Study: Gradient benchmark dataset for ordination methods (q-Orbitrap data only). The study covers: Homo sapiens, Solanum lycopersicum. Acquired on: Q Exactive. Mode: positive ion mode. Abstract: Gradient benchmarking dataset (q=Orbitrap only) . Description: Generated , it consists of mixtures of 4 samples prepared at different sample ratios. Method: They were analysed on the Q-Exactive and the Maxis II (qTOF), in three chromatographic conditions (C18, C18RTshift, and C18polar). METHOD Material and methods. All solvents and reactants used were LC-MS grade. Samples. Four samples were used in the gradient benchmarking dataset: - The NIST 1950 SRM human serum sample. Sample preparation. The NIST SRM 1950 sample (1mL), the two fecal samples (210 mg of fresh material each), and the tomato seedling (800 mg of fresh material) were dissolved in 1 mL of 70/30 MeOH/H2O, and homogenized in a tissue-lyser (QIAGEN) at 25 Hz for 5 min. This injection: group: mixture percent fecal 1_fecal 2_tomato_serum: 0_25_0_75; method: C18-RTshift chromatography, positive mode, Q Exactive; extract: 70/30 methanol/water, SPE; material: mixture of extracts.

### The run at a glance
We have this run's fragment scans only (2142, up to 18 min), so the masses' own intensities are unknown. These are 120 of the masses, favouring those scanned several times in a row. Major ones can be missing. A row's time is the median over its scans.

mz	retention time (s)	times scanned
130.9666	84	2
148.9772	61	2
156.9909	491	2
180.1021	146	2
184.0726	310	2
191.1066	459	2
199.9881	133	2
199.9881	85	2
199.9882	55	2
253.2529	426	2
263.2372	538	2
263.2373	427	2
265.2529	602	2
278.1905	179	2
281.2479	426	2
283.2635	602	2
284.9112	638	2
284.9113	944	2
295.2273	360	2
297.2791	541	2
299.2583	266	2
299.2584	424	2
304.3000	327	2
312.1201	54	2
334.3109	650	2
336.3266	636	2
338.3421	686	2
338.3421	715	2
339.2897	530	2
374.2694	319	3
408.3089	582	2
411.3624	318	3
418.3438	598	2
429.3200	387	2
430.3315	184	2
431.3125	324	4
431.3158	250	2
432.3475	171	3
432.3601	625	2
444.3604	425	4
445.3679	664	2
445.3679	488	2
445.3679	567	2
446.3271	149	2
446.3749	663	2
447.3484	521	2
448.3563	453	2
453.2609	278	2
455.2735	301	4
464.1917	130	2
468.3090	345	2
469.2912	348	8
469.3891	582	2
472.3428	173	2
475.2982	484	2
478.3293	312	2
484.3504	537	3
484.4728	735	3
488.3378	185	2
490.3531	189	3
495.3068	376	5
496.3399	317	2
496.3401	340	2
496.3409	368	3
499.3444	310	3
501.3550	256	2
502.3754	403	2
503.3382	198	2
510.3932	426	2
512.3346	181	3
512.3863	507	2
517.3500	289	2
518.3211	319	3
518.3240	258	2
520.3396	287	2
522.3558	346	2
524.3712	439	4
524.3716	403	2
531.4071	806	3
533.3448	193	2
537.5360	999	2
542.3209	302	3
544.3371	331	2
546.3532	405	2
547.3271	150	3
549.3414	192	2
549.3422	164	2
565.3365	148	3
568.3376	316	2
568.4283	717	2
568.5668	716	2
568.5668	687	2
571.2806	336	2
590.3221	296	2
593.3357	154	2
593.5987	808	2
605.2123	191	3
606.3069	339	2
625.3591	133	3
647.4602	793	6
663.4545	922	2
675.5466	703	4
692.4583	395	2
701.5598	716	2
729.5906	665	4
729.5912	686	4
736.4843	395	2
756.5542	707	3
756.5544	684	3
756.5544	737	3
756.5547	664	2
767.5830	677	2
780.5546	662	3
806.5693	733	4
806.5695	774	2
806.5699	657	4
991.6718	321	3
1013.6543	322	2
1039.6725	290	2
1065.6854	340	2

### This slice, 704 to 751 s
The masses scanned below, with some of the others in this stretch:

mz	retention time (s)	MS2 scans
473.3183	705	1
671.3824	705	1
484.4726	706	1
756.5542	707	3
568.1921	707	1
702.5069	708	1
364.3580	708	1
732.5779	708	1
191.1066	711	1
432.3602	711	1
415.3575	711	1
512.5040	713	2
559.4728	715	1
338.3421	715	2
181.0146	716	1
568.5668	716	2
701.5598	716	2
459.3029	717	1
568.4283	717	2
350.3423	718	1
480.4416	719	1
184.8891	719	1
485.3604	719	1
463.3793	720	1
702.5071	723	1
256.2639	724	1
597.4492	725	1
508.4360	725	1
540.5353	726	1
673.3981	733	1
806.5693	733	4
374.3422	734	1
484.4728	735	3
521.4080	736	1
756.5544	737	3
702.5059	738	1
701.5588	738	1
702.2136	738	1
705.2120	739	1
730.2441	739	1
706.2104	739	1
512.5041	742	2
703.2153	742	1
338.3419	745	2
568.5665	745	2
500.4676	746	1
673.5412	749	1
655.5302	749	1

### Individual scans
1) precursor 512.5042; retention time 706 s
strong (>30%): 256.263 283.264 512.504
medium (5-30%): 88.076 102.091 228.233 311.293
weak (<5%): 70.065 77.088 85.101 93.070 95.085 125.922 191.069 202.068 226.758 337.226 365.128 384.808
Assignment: Composition C32H66NO3+; not identified further. (p = 0.99).
Annotated peaks: 70.065: C4H8N+ | 85.101: C6H13+ | 88.076: C4H10NO+ | 93.070: C7H9+ | 95.085: C7H11+ | 102.091: C5H12NO+ | 228.233: C14H30NO+ | 256.263: C16H34NO+ | 283.264: C18H35O2+ | 512.504: C32H66NO3+ (precursor)

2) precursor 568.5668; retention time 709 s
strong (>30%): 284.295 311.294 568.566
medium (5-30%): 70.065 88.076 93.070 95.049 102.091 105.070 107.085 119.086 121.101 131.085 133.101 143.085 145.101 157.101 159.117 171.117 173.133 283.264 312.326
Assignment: Best ion formula, uncertain: C36H74NO3+. (p = 0.84).
Annotated peaks: 70.065: C4H8N+ | 88.076: C4H10NO+ | 93.070: C7H9+ | 95.049: C6H7O+ | 102.091: C5H12NO+ | 105.070: C8H9+ | 107.085: C8H11+ | 119.086: C9H11+ | 121.101: C9H13+ | 131.085: C10H11+ | 133.101: C10H13+ | 145.101: C11H13+ | 159.117: C12H15+ | 173.133: C13H17+ | 283.264: C18H35O2+ | 284.295: C18H38NO+ | 311.294: C20H39O2+ | 312.326: C20H42NO+ | 568.566: C36H74NO3+ (precursor)

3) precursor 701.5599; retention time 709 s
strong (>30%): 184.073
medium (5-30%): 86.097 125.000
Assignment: sphingomyelin; SM 34:2;O2; C39H77N2O6P; [M+H]+.
Annotated peaks: 86.097: C5H12N+ | 125.000: C2H6O4P+ | 184.073: C5H15NO4P+

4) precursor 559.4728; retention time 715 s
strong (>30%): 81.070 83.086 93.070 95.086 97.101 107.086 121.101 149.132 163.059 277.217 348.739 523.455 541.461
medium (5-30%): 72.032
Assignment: Best ion formula, uncertain: C36H63O4+. (p = 0.86).
Annotated peaks: 81.070: C6H9+ | 83.086: C6H11+ | 93.070: C7H9+ | 95.086: C7H11+ | 97.101: C7H13+ | 107.086: C8H11+ | 121.101: C9H13+ | 149.132: C11H17+ | 541.461: C36H61O3+ loss of H2O

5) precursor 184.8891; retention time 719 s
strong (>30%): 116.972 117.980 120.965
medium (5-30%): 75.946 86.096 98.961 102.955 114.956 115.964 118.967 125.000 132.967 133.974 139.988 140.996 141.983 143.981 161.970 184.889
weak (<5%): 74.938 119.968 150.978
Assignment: Likely inorganic or metal-containing ion. (p = 0.80)

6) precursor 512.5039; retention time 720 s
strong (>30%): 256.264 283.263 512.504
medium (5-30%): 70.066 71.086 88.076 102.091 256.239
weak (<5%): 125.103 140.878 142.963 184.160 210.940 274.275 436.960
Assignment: Composition C32H66NO3+; not identified further. (p = 0.99).
Annotated peaks: 70.066: C4H8N+ | 71.086: C5H11+ | 88.076: C4H10NO+ | 102.091: C5H12NO+ | 256.264: C16H34NO+ | 274.275: C16H36NO2+ | 283.263: C18H35O2+ | 512.504: C32H66NO3+ (precursor)

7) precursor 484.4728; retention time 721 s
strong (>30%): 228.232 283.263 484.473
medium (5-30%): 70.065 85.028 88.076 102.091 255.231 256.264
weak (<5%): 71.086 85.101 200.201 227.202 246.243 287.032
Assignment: Best ion formula, uncertain: C30H62NO3+. (p = 0.75).
Annotated peaks: 70.065: C4H8N+ | 71.086: C5H11+ | 85.028: C4H5O2+ | 85.101: C6H13+ | 88.076: C4H10NO+ | 102.091: C5H12NO+ | 200.201: C12H26NO+ | 228.232: C14H30NO+ | 246.243: C14H32NO2+ | 255.231: C16H31O2+ | 256.264: C16H34NO+ | 283.263: C18H35O2+ | 484.473: C30H62NO3+ (precursor)

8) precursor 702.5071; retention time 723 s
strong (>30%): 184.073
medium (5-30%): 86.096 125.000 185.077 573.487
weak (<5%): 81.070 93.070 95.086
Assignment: Lipid: PC 30:2 (C38H72NO8P, [M+H]+). Sum composition; the individual chains are not resolved.
Annotated peaks: 86.096: C5H12N+ | 125.000: C2H6O4P+ | 184.073: C5H15NO4P+ | 573.487: C37H65O4+

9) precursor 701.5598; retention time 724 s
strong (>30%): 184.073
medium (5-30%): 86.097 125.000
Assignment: Level 3: SM 34:2;O2 | C39H77N2O6P | [M+H]+. Only the total of carbons and double bonds is known.
Annotated peaks: 86.097: C5H12N+ | 125.000: C2H6O4P+ | 184.073: C5H15NO4P+

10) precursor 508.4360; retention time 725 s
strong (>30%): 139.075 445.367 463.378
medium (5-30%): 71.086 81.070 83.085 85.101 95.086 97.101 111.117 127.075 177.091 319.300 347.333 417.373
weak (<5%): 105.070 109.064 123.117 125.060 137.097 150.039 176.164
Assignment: Best ion formula, uncertain: C31H58NO4+. (p = 0.83).
Annotated peaks: 71.086: C5H11+ | 81.070: C6H9+ | 83.085: C6H11+ | 85.101: C6H13+ | 95.086: C7H11+ | 97.101: C7H13+ | 109.064: C7H9O+ | 111.117: C8H15+ | 123.117: C9H15+ | 125.060: C7H9O2+ | 127.075: C7H11O2+ | 139.075: C8H11O2+ | 177.091: C11H13O2+ | 319.300: C22H39O+ | 417.373: C28H49O2+ loss of C3H9NO2 | 445.367: C29H49O3+ | 463.378: C29H51O4+ loss of C2H7N

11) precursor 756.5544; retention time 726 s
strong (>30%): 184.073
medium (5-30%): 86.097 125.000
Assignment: Lipid: PC 34:3 (C42H78NO8P, [M+H]+).
Annotated peaks: 86.097: C5H12N+ | 125.000: C2H6O4P+ | 184.073: C5H15NO4P+

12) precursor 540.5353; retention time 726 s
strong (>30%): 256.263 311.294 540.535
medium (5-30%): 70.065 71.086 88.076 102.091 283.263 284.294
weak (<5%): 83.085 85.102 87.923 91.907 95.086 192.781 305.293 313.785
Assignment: Composition C34H70NO3+; not identified further. (p = 0.99).
Annotated peaks: 70.065: C4H8N+ | 71.086: C5H11+ | 83.085: C6H11+ | 85.102: C6H13+ | 88.076: C4H10NO+ | 95.086: C7H11+ | 102.091: C5H12NO+ | 256.263: C16H34NO+ | 283.263: C18H35O2+ | 284.294: C18H38NO+ | 311.294: C20H39O2+ | 540.535: C34H70NO3+ (precursor)

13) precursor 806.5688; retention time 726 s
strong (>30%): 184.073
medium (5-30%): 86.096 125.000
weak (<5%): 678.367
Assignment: [M+H]+ of PC 38:6, C46H80NO8P (rule-based lipid annotation).
Annotated peaks: 86.096: C5H12N+ | 125.000: C2H6O4P+ | 184.073: C5H15NO4P+

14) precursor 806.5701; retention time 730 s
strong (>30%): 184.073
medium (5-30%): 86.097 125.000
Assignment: phosphatidylcholine; PC 38:6; C46H80NO8P; [M+H]+.
Annotated peaks: 86.097: C5H12N+ | 125.000: C2H6O4P+ | 184.073: C5H15NO4P+

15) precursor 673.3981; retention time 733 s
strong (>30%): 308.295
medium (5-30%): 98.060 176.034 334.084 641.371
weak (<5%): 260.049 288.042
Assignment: Losses from the precursor: CH4O to 641.371. Small ions: 98.060 C5H8NO+. Formula candidates: C37H58N2O7P+ 0.08. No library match.

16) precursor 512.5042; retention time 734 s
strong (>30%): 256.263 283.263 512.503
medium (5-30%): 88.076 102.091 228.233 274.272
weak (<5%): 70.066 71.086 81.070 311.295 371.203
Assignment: Composition C32H66NO3+; not identified further. (p = 0.99).
Annotated peaks: 70.066: C4H8N+ | 71.086: C5H11+ | 81.070: C6H9+ | 88.076: C4H10NO+ | 102.091: C5H12NO+ | 228.233: C14H30NO+ | 256.263: C16H34NO+ | 283.263: C18H35O2+ | 311.295: C20H39O2+ | 512.503: C32H66NO3+ (precursor)

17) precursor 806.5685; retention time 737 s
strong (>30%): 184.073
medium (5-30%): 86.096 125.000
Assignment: [M+H]+ of PC 38:6, C46H80NO8P (rule-based lipid annotation).
Annotated peaks: 86.096: C5H12N+ | 125.000: C2H6O4P+ | 184.073: C5H15NO4P+

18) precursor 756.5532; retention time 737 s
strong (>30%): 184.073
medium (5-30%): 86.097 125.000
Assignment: [M+H]+ of PC 34:3, C42H78NO8P (rule-based lipid annotation).
Annotated peaks: 86.097: C5H12N+ | 125.000: C2H6O4P+ | 184.073: C5H15NO4P+

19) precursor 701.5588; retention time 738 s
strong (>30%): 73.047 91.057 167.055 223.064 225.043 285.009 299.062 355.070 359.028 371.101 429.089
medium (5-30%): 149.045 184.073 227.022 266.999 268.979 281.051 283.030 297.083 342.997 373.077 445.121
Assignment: Best ion formula, uncertain: C39H78N2O6P+.

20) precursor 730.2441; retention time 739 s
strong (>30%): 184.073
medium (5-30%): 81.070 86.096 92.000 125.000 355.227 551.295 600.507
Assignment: Small ions: 86.096 C5H12N+, 81.070 C6H9+. No confident formula. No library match.

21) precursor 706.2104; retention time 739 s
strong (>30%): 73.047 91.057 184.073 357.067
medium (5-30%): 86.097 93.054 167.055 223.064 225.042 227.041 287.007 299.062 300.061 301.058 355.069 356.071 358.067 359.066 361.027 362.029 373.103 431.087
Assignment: Small ions: 93.054 C3H9O3+, 86.097 C5H12N+. No confident formula. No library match.

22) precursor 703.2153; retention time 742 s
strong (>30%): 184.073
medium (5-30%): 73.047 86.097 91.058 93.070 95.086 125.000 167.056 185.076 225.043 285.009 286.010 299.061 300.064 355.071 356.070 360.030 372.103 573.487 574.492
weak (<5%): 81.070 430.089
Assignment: Small ions: 95.086 C7H11+, 93.070 C7H9+, 86.097 C5H12N+. No confident formula. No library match.

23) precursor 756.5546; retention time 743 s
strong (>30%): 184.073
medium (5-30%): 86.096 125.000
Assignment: phosphatidylcholine; PC 34:3; C42H78NO8P; [M+H]+.
Annotated peaks: 86.096: C5H12N+ | 125.000: C2H6O4P+ | 184.073: C5H15NO4P+

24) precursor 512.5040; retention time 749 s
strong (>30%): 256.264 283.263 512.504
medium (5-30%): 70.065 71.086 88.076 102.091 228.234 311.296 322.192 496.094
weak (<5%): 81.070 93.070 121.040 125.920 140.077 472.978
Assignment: Composition C32H66NO3+; not identified further. (p = 0.99).
Annotated peaks: 70.065: C4H8N+ | 71.086: C5H11+ | 81.070: C6H9+ | 88.076: C4H10NO+ | 93.070: C7H9+ | 102.091: C5H12NO+ | 256.264: C16H34NO+ | 283.263: C18H35O2+ | 512.504: C32H66NO3+ (precursor)

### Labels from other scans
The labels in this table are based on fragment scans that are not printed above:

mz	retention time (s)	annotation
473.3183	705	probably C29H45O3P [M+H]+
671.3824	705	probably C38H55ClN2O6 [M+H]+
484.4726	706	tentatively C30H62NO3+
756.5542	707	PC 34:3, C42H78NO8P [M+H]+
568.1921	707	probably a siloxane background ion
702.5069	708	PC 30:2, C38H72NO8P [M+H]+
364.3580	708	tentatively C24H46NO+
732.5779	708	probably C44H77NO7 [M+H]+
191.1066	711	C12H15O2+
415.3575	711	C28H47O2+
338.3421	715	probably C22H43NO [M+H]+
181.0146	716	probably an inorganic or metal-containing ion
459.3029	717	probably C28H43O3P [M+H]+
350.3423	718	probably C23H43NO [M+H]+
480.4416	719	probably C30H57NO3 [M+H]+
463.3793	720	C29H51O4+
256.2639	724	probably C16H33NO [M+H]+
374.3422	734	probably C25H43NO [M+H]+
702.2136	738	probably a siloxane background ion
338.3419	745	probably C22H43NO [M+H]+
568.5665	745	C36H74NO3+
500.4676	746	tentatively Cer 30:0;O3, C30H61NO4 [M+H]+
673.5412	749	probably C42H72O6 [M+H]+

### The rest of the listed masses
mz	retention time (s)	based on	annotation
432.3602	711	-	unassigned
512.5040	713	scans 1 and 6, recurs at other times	C32H66NO3+ (perhaps background, or a peak's tail)
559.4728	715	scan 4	tentatively C36H63O4+
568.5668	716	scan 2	tentatively C36H74NO3+
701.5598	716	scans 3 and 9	SM 34:2;O2, C39H77N2O6P [M+H]+
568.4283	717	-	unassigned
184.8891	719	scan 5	probably an inorganic or metal-containing ion
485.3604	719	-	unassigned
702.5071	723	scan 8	PC 30:2, C38H72NO8P [M+H]+
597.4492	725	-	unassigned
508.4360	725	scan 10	tentatively C31H58NO4+
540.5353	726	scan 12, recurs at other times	C34H70NO3+ (perhaps background, or a peak's tail)
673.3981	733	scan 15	unassigned
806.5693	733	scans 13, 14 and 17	PC 38:6, C46H80NO8P [M+H]+
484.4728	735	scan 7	tentatively C30H62NO3+
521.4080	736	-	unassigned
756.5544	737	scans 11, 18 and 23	PC 34:3, C42H78NO8P [M+H]+
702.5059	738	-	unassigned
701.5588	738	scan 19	tentatively C39H78N2O6P+
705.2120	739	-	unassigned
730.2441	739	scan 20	unassigned
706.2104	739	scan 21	unassigned
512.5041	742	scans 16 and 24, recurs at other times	C32H66NO3+ (perhaps background, or a peak's tail)
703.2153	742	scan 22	unassigned
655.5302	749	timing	probably [M+H-H2O]+ of the molecule that gives 673.5412 (C42H72O6)

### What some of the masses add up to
- At 749 s, 2 masses probably come from one molecule, C42H72O6: 673.5412 [M+H]+ and 655.5302 [M+H-H2O]+.